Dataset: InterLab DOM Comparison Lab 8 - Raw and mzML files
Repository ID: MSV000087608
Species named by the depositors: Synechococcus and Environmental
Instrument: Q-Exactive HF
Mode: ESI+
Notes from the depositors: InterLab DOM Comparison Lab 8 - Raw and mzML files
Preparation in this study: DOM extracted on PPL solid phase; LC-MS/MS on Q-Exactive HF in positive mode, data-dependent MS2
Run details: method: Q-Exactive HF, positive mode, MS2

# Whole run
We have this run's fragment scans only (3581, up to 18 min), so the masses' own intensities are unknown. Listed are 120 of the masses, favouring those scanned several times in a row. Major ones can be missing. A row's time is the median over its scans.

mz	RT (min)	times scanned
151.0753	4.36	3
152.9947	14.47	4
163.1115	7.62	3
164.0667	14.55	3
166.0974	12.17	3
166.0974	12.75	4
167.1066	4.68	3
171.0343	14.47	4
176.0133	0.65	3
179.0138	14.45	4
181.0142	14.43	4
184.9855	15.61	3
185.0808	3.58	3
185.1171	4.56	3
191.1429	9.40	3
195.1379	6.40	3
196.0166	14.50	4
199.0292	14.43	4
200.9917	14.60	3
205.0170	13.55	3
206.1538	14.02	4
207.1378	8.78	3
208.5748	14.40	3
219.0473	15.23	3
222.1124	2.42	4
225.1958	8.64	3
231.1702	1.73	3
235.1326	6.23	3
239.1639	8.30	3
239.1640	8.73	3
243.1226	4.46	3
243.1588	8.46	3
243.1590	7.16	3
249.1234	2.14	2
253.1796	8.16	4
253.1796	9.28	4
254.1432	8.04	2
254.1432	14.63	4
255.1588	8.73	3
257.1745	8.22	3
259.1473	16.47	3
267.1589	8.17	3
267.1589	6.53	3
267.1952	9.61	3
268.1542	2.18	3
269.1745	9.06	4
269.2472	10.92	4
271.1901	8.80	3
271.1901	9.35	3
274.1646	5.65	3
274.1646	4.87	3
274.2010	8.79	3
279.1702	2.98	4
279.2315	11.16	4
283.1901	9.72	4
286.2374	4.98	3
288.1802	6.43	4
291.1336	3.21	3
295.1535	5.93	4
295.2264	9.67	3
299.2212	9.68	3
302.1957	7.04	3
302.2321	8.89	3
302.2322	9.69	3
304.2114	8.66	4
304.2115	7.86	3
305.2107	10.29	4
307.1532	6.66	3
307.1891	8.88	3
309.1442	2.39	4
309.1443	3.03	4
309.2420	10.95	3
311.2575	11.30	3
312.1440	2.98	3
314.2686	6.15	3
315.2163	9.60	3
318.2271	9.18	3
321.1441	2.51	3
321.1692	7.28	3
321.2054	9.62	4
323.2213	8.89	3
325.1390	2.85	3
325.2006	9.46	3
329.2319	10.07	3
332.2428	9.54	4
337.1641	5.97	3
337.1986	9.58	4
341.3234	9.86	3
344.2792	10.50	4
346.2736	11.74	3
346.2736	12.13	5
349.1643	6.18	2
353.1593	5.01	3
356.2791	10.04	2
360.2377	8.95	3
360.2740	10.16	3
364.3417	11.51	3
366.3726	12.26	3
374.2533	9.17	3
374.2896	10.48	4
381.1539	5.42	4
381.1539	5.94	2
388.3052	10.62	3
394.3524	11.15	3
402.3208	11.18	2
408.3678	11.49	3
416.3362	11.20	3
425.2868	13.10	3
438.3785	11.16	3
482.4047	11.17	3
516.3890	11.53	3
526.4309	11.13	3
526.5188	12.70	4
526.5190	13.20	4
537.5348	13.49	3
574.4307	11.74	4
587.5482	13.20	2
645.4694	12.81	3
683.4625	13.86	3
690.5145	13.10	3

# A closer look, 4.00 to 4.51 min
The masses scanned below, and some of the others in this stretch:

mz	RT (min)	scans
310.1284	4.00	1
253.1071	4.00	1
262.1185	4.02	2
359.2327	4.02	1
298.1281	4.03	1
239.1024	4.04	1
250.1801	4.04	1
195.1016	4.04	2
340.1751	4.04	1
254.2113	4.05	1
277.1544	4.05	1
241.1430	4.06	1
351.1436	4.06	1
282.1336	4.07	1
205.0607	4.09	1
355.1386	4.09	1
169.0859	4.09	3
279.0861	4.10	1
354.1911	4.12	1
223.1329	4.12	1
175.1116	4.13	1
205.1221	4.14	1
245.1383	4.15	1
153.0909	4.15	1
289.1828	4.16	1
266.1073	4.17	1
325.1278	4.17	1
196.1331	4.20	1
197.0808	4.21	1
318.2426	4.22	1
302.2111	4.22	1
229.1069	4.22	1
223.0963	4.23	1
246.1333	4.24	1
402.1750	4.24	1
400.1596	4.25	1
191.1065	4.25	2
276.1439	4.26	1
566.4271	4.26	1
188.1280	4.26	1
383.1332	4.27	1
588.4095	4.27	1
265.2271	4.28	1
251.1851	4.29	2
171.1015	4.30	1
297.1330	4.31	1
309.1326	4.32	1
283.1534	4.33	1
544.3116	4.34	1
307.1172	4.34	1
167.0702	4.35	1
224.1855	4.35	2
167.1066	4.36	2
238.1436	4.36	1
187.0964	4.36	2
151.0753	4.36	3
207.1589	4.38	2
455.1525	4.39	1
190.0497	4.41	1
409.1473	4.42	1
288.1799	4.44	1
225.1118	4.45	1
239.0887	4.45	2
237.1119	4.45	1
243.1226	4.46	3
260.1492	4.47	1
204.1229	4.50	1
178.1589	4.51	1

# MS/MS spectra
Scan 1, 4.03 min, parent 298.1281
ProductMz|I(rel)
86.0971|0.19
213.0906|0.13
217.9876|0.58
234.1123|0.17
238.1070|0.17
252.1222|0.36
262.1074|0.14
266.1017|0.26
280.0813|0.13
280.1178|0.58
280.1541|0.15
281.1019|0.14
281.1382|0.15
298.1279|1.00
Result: The ion is C14H20NO6+. (p = 0.99).
Peak assignments:
298.1279 C14H20NO6+ (precursor)
281.1019 C14H17O6+ loss of NH3
280.1178 C14H18NO5+ loss of H2O
262.1074 C14H16NO4+ loss of 2 H2O
238.1070 C12H16NO4+ loss of C2H4O2
234.1123 C13H16NO3+ loss of CH2O2 + H2O
86.0971 C5H12N+

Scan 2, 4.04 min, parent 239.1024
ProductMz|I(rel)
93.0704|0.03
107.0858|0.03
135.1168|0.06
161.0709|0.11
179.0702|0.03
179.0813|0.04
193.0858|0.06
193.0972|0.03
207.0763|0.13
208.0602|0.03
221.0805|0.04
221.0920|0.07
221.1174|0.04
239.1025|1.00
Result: Likely formula C11H14N2O4 ([M+H]+, ion C11H15N2O4+). (p = 0.83).
Peak assignments:
239.1025 C11H15N2O4+ (precursor)
221.0920 C11H13N2O3+ loss of H2O
208.0602 C10H10NO4+ loss of CH5N
207.0763 C10H11N2O3+ loss of CH4O
193.0972 C10H13N2O2+ loss of CH2O2
179.0813 C9H11N2O2+ loss of C2H4O2
179.0702 C10H11O3+ loss of CH4N2O
161.0709 C9H9N2O+ loss of C2H6O3
135.1168 C10H15+
107.0858 C8H11+
93.0704 C7H9+

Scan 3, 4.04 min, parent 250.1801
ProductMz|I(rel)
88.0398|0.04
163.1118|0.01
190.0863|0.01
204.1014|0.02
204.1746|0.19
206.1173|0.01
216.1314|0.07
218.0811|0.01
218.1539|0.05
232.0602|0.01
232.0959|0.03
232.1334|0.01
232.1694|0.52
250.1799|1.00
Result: Likely formula C15H23NO2 ([M+H]+, ion C15H24NO2+). (p = 0.93).
Ranked candidates for C15H23NO2 [M+H]+:
0.07 10-pyridin-3-yldecanoic acid, O=C(O)CCCCCCCCCc1cccnc1
0.04 10-pyridin-2-yldecanoic acid, O=C(O)CCCCCCCCCc1ccccn1
0.89 something else
Peak assignments:
250.1799 C15H24NO2+ (precursor)
232.1694 C15H22NO+ loss of H2O
218.1539 C14H20NO+ loss of CH4O
204.1746 C14H22N+ loss of CH2O2
88.0398 C3H6NO2+

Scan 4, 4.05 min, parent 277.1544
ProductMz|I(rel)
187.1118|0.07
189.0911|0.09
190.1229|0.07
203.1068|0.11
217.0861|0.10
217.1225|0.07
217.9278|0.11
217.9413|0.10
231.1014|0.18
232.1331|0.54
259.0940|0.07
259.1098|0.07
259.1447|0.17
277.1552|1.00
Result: The ion is C15H21N2O3+. (p = 0.91).
Peak assignments:
277.1552 C15H21N2O3+ (precursor)
259.1447 C15H19N2O2+ loss of H2O
232.1331 C14H18NO2+ loss of CH3NO
231.1014 C14H15O3+ loss of CH6N2
217.1225 C14H17O2+ loss of CH4N2O
217.0861 C13H13O3+ loss of C2H8N2
203.1068 C13H15O2+ loss of C2H6N2O
190.1229 C12H16NO+ loss of C3H5NO2
189.0911 C12H13O2+ loss of C3H8N2O
187.1118 C13H15O+ loss of C2H6N2O2

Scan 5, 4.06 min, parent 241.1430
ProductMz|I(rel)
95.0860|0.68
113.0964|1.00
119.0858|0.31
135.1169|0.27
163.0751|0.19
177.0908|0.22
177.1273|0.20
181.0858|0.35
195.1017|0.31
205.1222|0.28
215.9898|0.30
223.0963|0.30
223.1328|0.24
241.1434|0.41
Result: Likely formula C13H20O4 ([M+H]+, ion C13H21O4+). (p = 0.86).
Peak assignments:
241.1434 C13H21O4+ (precursor)
223.1328 C13H19O3+ loss of H2O
205.1222 C13H17O2+ loss of 2 H2O
195.1017 C11H15O3+ loss of C2H6O
181.0858 C10H13O3+ loss of C3H8O
177.1273 C12H17O+ loss of CH2O2 + H2O
177.0908 C11H13O2+
163.0751 C10H11O2+
135.1169 C10H15+
119.0858 C9H11+
113.0964 C7H13O+
95.0860 C7H11+

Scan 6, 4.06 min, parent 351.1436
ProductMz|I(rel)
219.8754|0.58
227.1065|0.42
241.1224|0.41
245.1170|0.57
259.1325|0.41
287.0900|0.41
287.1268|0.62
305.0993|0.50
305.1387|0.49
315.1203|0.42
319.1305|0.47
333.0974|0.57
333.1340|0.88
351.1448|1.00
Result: The ion is C18H23O7+. (p = 0.98).
Peak assignments:
351.1448 C18H23O7+ (precursor)
333.1340 C18H21O6+ loss of H2O
305.1387 C17H21O5+ loss of CH2O2
259.1325 C16H19O3+ loss of C2H4O4
245.1170 C15H17O3+
241.1224 C16H17O2+
227.1065 C15H15O2+

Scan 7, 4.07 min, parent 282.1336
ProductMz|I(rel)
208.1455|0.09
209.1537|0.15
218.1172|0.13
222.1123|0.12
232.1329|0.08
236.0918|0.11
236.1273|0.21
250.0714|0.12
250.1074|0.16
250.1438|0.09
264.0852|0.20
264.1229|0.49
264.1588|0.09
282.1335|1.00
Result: The ion is C14H20NO5+. (p = 0.99).
Peak assignments:
282.1335 C14H20NO5+ (precursor)
264.1229 C14H18NO4+ loss of H2O
250.1074 C13H16NO4+ loss of CH4O
236.0918 C12H14NO4+ loss of C2H6O
222.1123 C12H16NO3+ loss of C2H4O2
218.1172 C13H16NO2+ loss of CH2O2 + H2O
208.1455 C13H20O2+•

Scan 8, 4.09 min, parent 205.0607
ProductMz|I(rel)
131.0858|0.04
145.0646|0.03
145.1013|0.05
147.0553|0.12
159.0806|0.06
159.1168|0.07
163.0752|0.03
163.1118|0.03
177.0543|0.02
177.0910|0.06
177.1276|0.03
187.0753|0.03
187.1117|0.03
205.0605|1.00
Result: No annotation.

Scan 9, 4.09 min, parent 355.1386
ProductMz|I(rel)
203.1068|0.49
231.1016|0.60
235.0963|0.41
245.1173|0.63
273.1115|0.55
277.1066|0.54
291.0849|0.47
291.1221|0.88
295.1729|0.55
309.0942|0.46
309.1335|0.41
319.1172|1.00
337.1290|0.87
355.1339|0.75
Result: Likely formula C17H22O8 ([M+H]+, ion C17H23O8+). (p = 0.95).
Peak assignments:
337.1290 C17H21O7+ loss of H2O
319.1172 C17H19O6+ loss of 2 H2O
309.1335 C16H21O6+ loss of CH2O2
277.1066 C15H17O5+ loss of C2H6O3
245.1173 C15H17O3+
235.0963 C13H15O4+
231.1016 C14H15O3+
203.1068 C13H15O2+

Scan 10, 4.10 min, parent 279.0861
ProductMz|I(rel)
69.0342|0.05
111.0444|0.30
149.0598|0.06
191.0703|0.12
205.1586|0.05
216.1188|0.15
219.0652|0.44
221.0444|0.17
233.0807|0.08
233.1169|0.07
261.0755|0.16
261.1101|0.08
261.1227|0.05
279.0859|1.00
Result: The ion is C14H15O6+. (p = 1.00).
Peak assignments:
279.0859 C14H15O6+ (precursor)
261.0755 C14H13O5+ loss of H2O
233.0807 C13H13O4+ loss of CH2O2
221.0444 C11H9O5+ loss of C3H6O
219.0652 C12H11O4+ loss of C2H4O2
191.0703 C11H11O3+ loss of C3H4O3
149.0598 C9H9O2+
111.0444 C6H7O2+
69.0342 C4H5O+

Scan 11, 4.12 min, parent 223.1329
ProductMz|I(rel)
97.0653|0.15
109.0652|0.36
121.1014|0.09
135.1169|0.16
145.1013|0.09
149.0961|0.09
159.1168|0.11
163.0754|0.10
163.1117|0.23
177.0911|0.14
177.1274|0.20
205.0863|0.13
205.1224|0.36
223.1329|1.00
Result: The ion is C13H19O3+. (p = 1.00).
Peak assignments:
223.1329 C13H19O3+ (precursor)
205.1224 C13H17O2+ loss of H2O
177.1274 C12H17O+ loss of CH2O2
177.0911 C11H13O2+ loss of C2H6O
163.1117 C11H15O+ loss of C2H4O2
163.0754 C10H11O2+ loss of C3H8O
159.1168 C12H15+ loss of CH2O2 + H2O
149.0961 C10H13O+ loss of C3H6O2
145.1013 C11H13+ loss of C2H6O3
135.1169 C10H15+ loss of C3H4O3
121.1014 C9H13+
109.0652 C7H9O+
97.0653 C6H9O+

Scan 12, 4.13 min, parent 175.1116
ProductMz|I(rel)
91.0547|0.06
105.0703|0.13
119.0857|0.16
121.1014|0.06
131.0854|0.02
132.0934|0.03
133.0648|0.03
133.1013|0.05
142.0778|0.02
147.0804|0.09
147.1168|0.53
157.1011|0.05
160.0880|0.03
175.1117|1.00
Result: The ion is C12H15O+. (p = 1.00).
Peak assignments:
175.1117 C12H15O+ (precursor)
157.1011 C12H13+ loss of H2O
147.1168 C11H15+ loss of CO
147.0804 C10H11O+ loss of C2H4
133.1013 C10H13+ loss of C2H2O
133.0648 C9H9O+ loss of C3H6
131.0854 C10H11+ loss of C2H4O
121.1014 C9H13+ loss of C3H2O
119.0857 C9H11+ loss of C3H4O
105.0703 C8H9+ loss of C4H6O
91.0547 C7H7+ loss of C5H8O

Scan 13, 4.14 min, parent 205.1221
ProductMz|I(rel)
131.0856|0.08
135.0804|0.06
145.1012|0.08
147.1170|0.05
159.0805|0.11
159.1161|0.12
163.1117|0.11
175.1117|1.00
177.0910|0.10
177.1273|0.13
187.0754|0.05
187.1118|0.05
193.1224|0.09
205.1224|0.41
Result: The ion is C13H17O2+. (p = 1.00).
Peak assignments:
205.1224 C13H17O2+ (precursor)
187.1118 C13H15O+ loss of H2O
177.1273 C12H17O+ loss of CO
177.0910 C11H13O2+ loss of C2H4
175.1117 C12H15O+ loss of CH2O
163.1117 C11H15O+ loss of C2H2O
159.0805 C11H11O+ loss of C2H6O
147.1170 C11H15+ loss of C2H2O2
145.1012 C11H13+ loss of C2H4O2
135.0804 C9H11O+ loss of C4H6O
131.0856 C10H11+ loss of C3H6O2

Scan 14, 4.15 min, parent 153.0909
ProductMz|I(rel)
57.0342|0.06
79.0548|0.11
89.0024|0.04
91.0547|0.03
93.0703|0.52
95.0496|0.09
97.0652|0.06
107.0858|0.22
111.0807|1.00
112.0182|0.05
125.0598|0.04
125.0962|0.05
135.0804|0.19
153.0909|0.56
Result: The ion is C9H13O2+. (p = 1.00).
Peak assignments:
153.0909 C9H13O2+ (precursor)
135.0804 C9H11O+ loss of H2O
125.0962 C8H13O+ loss of CO
125.0598 C7H9O2+ loss of C2H4
111.0807 C7H11O+ loss of C2H2O
107.0858 C8H11+ loss of CH2O2
97.0652 C6H9O+ loss of C3H4O
95.0496 C6H7O+ loss of C3H6O
93.0703 C7H9+ loss of C2H4O2
79.0548 C6H7+ loss of C3H6O2
57.0342 C3H5O+ loss of C6H8O

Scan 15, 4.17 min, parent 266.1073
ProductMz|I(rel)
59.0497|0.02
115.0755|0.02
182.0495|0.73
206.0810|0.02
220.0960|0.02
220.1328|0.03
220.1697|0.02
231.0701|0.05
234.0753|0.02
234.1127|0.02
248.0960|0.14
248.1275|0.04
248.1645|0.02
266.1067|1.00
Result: Likely CSc1nc(NCC=C(C)CO)c2[nH]cnc2n1 (C11H15N5OS, [M+H]+). (p = 0.77). Likely class: Imidazopyrimidines.
Ranked candidates for C11H15N5OS [M+H]+:
0.77 CSc1nc(NCC=C(C)CO)c2[nH]cnc2n1
0.23 something else
Peak assignments:
266.1067 C11H16N5OS+ (precursor)
248.0960 C11H14N5S+ loss of H2O
231.0701 C11H11N4S+ loss of H2O + NH3
182.0495 C6H8N5S+ (*Nc1nc(SC)nc2nc[nH]c12)

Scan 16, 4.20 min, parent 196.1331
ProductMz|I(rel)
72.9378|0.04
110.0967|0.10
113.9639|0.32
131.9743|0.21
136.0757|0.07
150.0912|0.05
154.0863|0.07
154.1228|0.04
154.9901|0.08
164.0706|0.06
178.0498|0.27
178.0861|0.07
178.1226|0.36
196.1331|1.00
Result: Best ion formula, uncertain: C11H18NO2+.

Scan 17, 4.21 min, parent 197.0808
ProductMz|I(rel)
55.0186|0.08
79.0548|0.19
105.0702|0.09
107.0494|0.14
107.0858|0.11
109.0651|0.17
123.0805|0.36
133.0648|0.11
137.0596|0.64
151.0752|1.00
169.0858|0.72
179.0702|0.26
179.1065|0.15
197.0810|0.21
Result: The ion is C10H13O4+. (p = 1.00).
Peak assignments:
197.0810 C10H13O4+ (precursor)
179.0702 C10H11O3+ loss of H2O
169.0858 C9H13O3+ loss of CO
151.0752 C9H11O2+ loss of CH2O2
137.0596 C8H9O2+ loss of C2H4O2
133.0648 C9H9O+ loss of CH2O2 + H2O
123.0805 C8H11O+ loss of C2H2O3
109.0651 C7H9O+ loss of C3H4O3
107.0858 C8H11+ loss of C2H2O4
107.0494 C7H7O+ loss of C3H6O3
105.0702 C8H9+ loss of C2H4O4
79.0548 C6H7+
55.0186 C3H3O+

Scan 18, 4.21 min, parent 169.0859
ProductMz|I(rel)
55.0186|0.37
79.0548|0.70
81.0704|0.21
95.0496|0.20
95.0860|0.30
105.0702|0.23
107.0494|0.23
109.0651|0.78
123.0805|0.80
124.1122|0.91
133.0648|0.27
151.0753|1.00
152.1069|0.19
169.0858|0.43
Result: The ion is C9H13O3+. (p = 1.00).
Peak assignments:
169.0858 C9H13O3+ (precursor)
151.0753 C9H11O2+ loss of H2O
133.0648 C9H9O+ loss of 2 H2O
123.0805 C8H11O+ loss of CH2O2
109.0651 C7H9O+ loss of C2H4O2
107.0494 C7H7O+ loss of C2H6O2
105.0702 C8H9+ loss of CH2O2 + H2O
95.0860 C7H11+ loss of C2H2O3
95.0496 C6H7O+ loss of C3H6O2
81.0704 C6H9+ loss of C3H4O3
79.0548 C6H7+ loss of C3H6O3
55.0186 C3H3O+

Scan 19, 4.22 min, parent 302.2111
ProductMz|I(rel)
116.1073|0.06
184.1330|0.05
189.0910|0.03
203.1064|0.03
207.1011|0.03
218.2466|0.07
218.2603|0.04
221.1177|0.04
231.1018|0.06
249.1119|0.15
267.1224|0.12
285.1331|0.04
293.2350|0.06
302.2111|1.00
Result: Best ion formula, uncertain: C19H28NO2+.

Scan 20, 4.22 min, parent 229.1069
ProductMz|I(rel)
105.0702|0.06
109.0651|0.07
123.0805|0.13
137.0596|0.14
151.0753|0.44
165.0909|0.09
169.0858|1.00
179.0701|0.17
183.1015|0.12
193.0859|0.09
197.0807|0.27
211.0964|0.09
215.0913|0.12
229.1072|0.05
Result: The ion is C11H17O5+. (p = 1.00).
Peak assignments:
229.1072 C11H17O5+ (precursor)
215.0913 C10H15O5+ loss of CH2
211.0964 C11H15O4+ loss of H2O
197.0807 C10H13O4+ loss of CH4O
193.0859 C11H13O3+ loss of 2 H2O
183.1015 C10H15O3+ loss of CH2O2
179.0701 C10H11O3+
169.0858 C9H13O3+ loss of C2H4O2
165.0909 C10H13O2+ loss of CH2O2 + H2O
151.0753 C9H11O2+ loss of C2H6O3
137.0596 C8H9O2+ loss of C3H8O3
123.0805 C8H11O+
109.0651 C7H9O+
105.0702 C8H9+

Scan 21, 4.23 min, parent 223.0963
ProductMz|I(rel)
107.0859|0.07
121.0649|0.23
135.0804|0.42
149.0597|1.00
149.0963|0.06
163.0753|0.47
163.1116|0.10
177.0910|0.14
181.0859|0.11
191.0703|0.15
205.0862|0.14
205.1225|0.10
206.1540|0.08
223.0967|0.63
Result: The ion is C12H15O4+. (p = 1.00).
Peak assignments:
223.0967 C12H15O4+ (precursor)
205.0862 C12H13O3+ loss of H2O
191.0703 C11H11O3+ loss of CH4O
181.0859 C10H13O3+ loss of C2H2O
177.0910 C11H13O2+ loss of CH2O2
163.0753 C10H11O2+ loss of C2H4O2
149.0963 C10H13O+ loss of C2H2O3
149.0597 C9H9O2+ loss of C3H6O2
135.0804 C9H11O+ loss of C3H4O3
121.0649 C8H9O+
107.0859 C8H11+

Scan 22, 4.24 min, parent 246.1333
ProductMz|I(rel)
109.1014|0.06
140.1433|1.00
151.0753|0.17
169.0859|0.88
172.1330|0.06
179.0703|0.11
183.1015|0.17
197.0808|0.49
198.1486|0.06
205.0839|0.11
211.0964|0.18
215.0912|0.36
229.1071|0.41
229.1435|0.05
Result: The ion is C11H20NO5+. (p = 1.00).
Peak assignments:
229.1071 C11H17O5+ loss of NH3
215.0912 C10H15O5+ loss of CH5N
211.0964 C11H15O4+ loss of H2O + NH3
197.0808 C10H13O4+
183.1015 C10H15O3+ loss of CH5NO2
179.0703 C10H11O3+
172.1330 C9H18NO2+ loss of C2H2O3
169.0859 C9H13O3+ loss of C2H7NO2
151.0753 C9H11O2+
109.1014 C8H13+

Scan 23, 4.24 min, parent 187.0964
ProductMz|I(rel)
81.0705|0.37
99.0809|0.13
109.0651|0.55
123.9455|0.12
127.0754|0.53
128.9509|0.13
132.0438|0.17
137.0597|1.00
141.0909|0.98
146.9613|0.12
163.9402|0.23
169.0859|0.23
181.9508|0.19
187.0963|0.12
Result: Likely formula C9H14O4 ([M+H]+, ion C9H15O4+). (p = 0.91).
Peak assignments:
187.0963 C9H15O4+ (precursor)
169.0859 C9H13O3+ loss of H2O
141.0909 C8H13O2+ loss of CH2O2
137.0597 C8H9O2+
127.0754 C7H11O2+ loss of C2H4O2
109.0651 C7H9O+ loss of C2H6O3
99.0809 C6H11O+ loss of C3H4O3
81.0705 C6H9+

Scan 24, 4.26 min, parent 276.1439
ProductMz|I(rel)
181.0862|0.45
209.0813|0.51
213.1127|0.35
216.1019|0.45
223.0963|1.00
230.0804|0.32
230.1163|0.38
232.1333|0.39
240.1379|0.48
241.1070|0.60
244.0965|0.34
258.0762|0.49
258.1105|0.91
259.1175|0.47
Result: The ion is C12H22NO6+. (p = 0.92).
Peak assignments:
259.1175 C12H19O6+ loss of NH3
258.1105 C12H18O6+•
241.1070 C12H17O5+ loss of H2O + NH3
223.0963 C12H15O4+ loss of 2 H2O + NH3
213.1127 C11H17O4+ loss of CH5NO2
209.0813 C11H13O4+
181.0862 C10H13O3+

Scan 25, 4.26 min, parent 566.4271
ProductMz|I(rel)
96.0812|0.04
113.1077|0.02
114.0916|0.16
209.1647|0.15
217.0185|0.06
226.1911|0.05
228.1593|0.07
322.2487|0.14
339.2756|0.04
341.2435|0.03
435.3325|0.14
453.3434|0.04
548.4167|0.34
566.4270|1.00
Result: Tentatively O=C1CCCCCNC(=O)CCCCCNC(=O)CCCCCNC(=O)CCCCCNC(=O)CCCCCN1 (C30H55N5O5, [M+H]+). (p = 0.58).
Ranked candidates for C30H55N5O5 [M+H]+:
0.58 O=C1CCCCCNC(=O)CCCCCNC(=O)CCCCCNC(=O)CCCCCNC(=O)CCCCCN1
0.42 something else
Peak assignments:
566.4270 C30H56N5O5+ (precursor)
548.4167 C30H54N5O4+ loss of H2O
453.3434 C24H45N4O4+
435.3325 C24H43N4O3+
341.2435 C18H33N2O4+
339.2756 C18H35N4O2+
322.2487 C18H32N3O2+
228.1593 C12H22NO3+
226.1911 C12H24N3O+
209.1647 C12H21N2O+
114.0916 C6H12NO+
113.1077 C6H13N2+
96.0812 C6H10N+

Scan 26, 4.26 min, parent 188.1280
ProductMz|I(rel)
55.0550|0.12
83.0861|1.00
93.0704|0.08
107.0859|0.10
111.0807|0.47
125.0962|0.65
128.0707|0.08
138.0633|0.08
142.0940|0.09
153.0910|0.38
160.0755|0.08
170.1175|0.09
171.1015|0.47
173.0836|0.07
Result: Likely formula C9H14O3 ([M+NH4]+, ion C9H18NO3+). (p = 0.87).
Peak assignments:
171.1015 C9H15O3+ loss of NH3
170.1175 C9H16NO2+ loss of H2O
153.0910 C9H13O2+ loss of H2O + NH3
125.0962 C8H13O+ loss of CH5NO2
111.0807 C7H11O+ loss of C2H7NO2
107.0859 C8H11+
93.0704 C7H9+
83.0861 C6H11+
55.0550 C4H7+

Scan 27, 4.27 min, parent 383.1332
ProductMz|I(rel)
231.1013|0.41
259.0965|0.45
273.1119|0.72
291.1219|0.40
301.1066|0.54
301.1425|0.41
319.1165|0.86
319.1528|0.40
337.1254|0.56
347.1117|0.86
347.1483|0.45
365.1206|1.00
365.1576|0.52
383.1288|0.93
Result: Not annotated.

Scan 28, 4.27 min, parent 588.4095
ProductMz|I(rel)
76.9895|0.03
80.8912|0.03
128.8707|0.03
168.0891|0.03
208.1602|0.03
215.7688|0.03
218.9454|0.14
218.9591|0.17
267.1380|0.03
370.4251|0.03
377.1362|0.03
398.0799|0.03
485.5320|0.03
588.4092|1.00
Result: Appears at about the same time as scan 25, and together they fit one molecule, C30H55N5O5, as [M+H]+ there and [M+Na]+ here. The ion is then C30H55N5NaO5+.

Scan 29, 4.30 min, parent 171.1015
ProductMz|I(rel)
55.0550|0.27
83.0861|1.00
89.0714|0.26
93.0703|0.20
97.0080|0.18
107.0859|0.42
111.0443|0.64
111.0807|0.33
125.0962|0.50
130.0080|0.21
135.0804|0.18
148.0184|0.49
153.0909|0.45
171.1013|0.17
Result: Comes out with scan 26, and together they fit one molecule, C9H14O3, as [M+NH4]+ there and [M+H]+ here. That would make the ion C9H15O3+.
Peak assignments:
171.1013 C9H15O3+ (precursor)
153.0909 C9H13O2+ loss of H2O
135.0804 C9H11O+ loss of 2 H2O
125.0962 C8H13O+ loss of CH2O2
111.0807 C7H11O+ loss of C2H4O2
111.0443 C6H7O2+ loss of C3H8O
107.0859 C8H11+ loss of CH2O2 + H2O
93.0703 C7H9+ loss of C2H6O3
83.0861 C6H11+ loss of C3H4O3
55.0550 C4H7+

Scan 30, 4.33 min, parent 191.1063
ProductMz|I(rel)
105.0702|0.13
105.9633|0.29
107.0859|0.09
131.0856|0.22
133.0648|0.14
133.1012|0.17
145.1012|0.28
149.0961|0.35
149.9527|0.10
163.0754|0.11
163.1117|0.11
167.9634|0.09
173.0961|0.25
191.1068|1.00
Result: The ion is C12H15O2+. (p = 1.00).
Peak assignments:
191.1068 C12H15O2+ (precursor)
173.0961 C12H13O+ loss of H2O
163.1117 C11H15O+ loss of CO
163.0754 C10H11O2+ loss of C2H4
149.0961 C10H13O+ loss of C2H2O
145.1012 C11H13+ loss of CH2O2
133.1012 C10H13+ loss of C2H2O2
133.0648 C9H9O+ loss of C3H6O
131.0856 C10H11+ loss of C2H4O2
107.0859 C8H11+ loss of C4H4O2
105.0702 C8H9+ loss of C4H6O2

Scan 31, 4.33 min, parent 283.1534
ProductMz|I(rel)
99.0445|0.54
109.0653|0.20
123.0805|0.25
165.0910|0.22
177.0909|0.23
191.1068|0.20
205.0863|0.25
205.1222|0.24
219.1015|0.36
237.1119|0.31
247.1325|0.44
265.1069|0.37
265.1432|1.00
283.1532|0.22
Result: Likely formula C15H22O5 ([M+H]+, ion C15H23O5+). (p = 0.95).
Ranked candidates for C15H22O5 [M+H]+:
0.07 CCC1C(=O)OC2OC3(C)CCC4CCCC1C42OO3
0.06 artemisinin, CC1CCC2C(C)C(=O)OC3OC4(C)CCC1C32OO4
0.03 CC(C=CC1(O)C2(C)COC1(C)CC(O)C2)=CC(=O)O
0.84 something else
Peak assignments:
283.1532 C15H23O5+ (precursor)
265.1432 C15H21O4+ loss of H2O
247.1325 C15H19O3+ loss of 2 H2O
237.1119 C13H17O4+ loss of C2H6O
219.1015 C13H15O3+
205.1222 C13H17O2+ loss of C2H6O3
205.0863 C12H13O3+
191.1068 C12H15O2+ loss of C3H8O3
177.0909 C11H13O2+
165.0910 C10H13O2+
123.0805 C8H11O+
109.0653 C7H9O+
99.0445 C5H7O2+

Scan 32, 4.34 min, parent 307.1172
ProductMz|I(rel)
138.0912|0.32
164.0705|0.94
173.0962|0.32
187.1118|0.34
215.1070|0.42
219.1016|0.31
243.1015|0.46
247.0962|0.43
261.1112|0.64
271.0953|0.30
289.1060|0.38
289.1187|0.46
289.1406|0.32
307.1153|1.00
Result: Losses from the precursor: CH2O2 to 261.1112, C2H4O2 to 247.0962, CH2O2 + H2O to 243.1015. Fragments with one fitting formula: 138.0912 C8H12NO+.

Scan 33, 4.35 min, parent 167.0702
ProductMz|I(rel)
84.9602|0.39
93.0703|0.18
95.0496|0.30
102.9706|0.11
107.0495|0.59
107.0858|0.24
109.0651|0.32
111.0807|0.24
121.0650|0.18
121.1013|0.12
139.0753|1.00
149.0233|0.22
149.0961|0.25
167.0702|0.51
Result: The ion is C9H11O3+. (p = 1.00).
Peak assignments:
167.0702 C9H11O3+ (precursor)
139.0753 C8H11O2+ loss of CO
121.0650 C8H9O+ loss of CH2O2
111.0807 C7H11O+ loss of C2O2
109.0651 C7H9O+ loss of C2H2O2
107.0495 C7H7O+ loss of C2H4O2
95.0496 C6H7O+ loss of C3H4O2
93.0703 C7H9+ loss of C2H2O3

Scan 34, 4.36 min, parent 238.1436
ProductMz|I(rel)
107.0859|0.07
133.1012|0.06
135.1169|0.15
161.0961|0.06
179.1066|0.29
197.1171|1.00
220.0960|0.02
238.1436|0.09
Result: The ion is C13H20NO3+. (p = 0.91).
Peak assignments:
238.1436 C13H20NO3+ (precursor)
197.1171 C11H17O3+ loss of C2H3N
179.1066 C11H15O2+ loss of C2H5NO
161.0961 C11H13O+ loss of C2H7NO2
135.1169 C10H15+
133.1012 C10H13+
107.0859 C8H11+

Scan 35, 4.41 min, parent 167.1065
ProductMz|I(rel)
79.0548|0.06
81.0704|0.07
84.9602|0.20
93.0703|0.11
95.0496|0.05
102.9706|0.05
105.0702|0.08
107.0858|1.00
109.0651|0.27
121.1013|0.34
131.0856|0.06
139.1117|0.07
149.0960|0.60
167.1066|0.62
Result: The ion is C10H15O2+. (p = 1.00).
Peak assignments:
167.1066 C10H15O2+ (precursor)
149.0960 C10H13O+ loss of H2O
139.1117 C9H15O+ loss of CO
131.0856 C10H11+ loss of 2 H2O
121.1013 C9H13+ loss of CH2O2
109.0651 C7H9O+ loss of C3H6O
107.0858 C8H11+ loss of C2H4O2
105.0702 C8H9+ loss of C2H6O2
95.0496 C6H7O+ loss of C4H8O
93.0703 C7H9+ loss of C3H6O2
81.0704 C6H9+ loss of C4H6O2
79.0548 C6H7+ loss of C4H8O2

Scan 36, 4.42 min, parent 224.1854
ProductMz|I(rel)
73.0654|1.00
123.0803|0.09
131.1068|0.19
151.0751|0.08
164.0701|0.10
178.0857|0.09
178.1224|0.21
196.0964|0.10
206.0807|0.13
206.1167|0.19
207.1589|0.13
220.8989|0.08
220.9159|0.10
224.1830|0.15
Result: Likely formula C10H22O4 ([M+NH4]+, ion C10H26NO4+). (p = 0.94). Likely class: Organooxygen compounds.
Peak assignments:
207.1589 C10H23O4+ loss of NH3
131.1068 C7H15O2+
123.0803 C8H11O+
73.0654 C4H9O+

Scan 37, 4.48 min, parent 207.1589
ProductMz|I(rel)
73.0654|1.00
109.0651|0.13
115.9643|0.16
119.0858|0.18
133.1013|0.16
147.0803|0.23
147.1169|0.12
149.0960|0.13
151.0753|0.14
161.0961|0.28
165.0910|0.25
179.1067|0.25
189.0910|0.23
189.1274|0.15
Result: Appears at about the same time as scan 36, and together they fit one molecule, C10H22O4, as [M+NH4]+ there and [M+H]+ here. That would make the ion C10H23O4+.

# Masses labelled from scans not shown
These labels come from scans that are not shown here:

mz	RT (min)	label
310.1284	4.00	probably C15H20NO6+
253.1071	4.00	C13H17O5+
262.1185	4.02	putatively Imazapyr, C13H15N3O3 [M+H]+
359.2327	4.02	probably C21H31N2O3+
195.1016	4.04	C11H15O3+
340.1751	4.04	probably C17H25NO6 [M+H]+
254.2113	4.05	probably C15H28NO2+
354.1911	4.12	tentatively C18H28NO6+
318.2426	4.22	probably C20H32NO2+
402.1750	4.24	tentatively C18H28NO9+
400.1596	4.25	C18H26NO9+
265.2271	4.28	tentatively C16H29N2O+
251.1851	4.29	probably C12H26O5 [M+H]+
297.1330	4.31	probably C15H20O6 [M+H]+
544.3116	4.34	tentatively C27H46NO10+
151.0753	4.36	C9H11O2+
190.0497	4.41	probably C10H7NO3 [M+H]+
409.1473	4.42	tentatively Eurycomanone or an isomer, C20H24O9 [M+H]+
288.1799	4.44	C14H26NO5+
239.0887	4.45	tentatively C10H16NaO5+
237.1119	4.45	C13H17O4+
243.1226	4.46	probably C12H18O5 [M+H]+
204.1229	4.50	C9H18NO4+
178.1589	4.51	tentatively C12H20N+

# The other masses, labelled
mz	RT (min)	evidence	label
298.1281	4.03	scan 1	C14H20NO6+
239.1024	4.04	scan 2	probably C11H14N2O4 [M+H]+
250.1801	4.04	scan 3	probably C15H23NO2 [M+H]+
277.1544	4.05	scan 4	C15H21N2O3+
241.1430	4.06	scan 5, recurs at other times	probably C13H20O4 [M+H]+ (perhaps background, or a peak's tail)
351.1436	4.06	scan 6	C18H23O7+
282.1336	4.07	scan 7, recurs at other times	C14H20NO5+ (perhaps background, or a peak's tail)
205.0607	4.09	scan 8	no label
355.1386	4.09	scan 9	probably C17H22O8 [M+H]+
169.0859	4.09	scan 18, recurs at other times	C9H13O3+ (perhaps background, or a peak's tail)
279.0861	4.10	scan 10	C14H15O6+
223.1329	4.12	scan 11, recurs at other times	C13H19O3+ (perhaps background, or a peak's tail)
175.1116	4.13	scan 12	C12H15O+
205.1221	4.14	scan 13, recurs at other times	C13H17O2+ (perhaps background, or a peak's tail)
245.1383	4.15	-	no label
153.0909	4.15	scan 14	C9H13O2+
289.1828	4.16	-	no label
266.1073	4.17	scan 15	likely CSc1nc(NCC=C(C)CO)c2[nH]cnc2n1, C11H15N5OS [M+H]+
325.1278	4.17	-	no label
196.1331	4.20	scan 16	tentatively C11H18NO2+
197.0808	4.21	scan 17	C10H13O4+
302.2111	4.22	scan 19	tentatively C19H28NO2+
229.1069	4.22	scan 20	C11H17O5+
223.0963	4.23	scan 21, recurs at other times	C12H15O4+ (perhaps background, or a peak's tail)
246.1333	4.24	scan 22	C11H20NO5+
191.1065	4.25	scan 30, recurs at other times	C12H15O2+ (perhaps background, or a peak's tail)
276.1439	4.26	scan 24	C12H22NO6+
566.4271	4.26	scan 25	tentatively O=C1CCCCCNC(=O)CCCCCNC(=O)CCCCCNC(=O)CCCCCNC(=O)CCCCCN1, C30H55N5O5 [M+H]+, usually a lab contaminant
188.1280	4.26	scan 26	probably C9H14O3 [M+NH4]+
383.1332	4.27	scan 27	no label
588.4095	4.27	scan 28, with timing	probably [M+Na]+ of the molecule that gives 566.4271 (C30H55N5O5), usually a lab contaminant
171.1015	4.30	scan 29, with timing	probably [M+H]+ of the molecule that gives 188.1280 (C9H14O3)
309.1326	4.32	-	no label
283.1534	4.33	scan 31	probably C15H22O5 [M+H]+
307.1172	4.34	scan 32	no label
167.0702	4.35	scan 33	C9H11O3+
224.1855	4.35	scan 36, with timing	probably [M+NH4]+ of the molecule that gives 207.1589 (C10H22O4)
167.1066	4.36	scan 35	C10H15O2+
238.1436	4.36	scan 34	C13H20NO3+
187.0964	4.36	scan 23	probably C9H14O4 [M+H]+
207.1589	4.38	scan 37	probably C10H22O4 [M+H]+
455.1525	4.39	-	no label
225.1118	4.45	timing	probably [M+H-H2O]+ of the molecule that gives 243.1226 (C12H18O5)
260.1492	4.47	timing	probably [M+NH4]+ of the molecule that gives 243.1226 (C12H18O5)

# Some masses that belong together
- At 4.26 min, 2 masses probably come from one molecule, tentatively O=C1CCCCCNC(=O)CCCCCNC(=O)CCCCCNC(=O)CCCCCNC(=O)CCCCCN1 (C30H55N5O5), usually a lab contaminant: 566.4271 [M+H]+ and 588.4095 [M+Na]+.
- At 4.26 min, 2 masses probably come from one molecule, C9H14O3: 188.1280 [M+NH4]+ and 171.1015 [M+H]+.
- At 4.38 min, 2 masses probably come from one molecule, C10H22O4: 207.1589 [M+H]+ and 224.1855 [M+NH4]+.
- At 4.46 min, 3 masses probably come from one molecule, C12H18O5: 243.1226 [M+H]+, 260.1492 [M+NH4]+ and 225.1118 [M+H-H2O]+.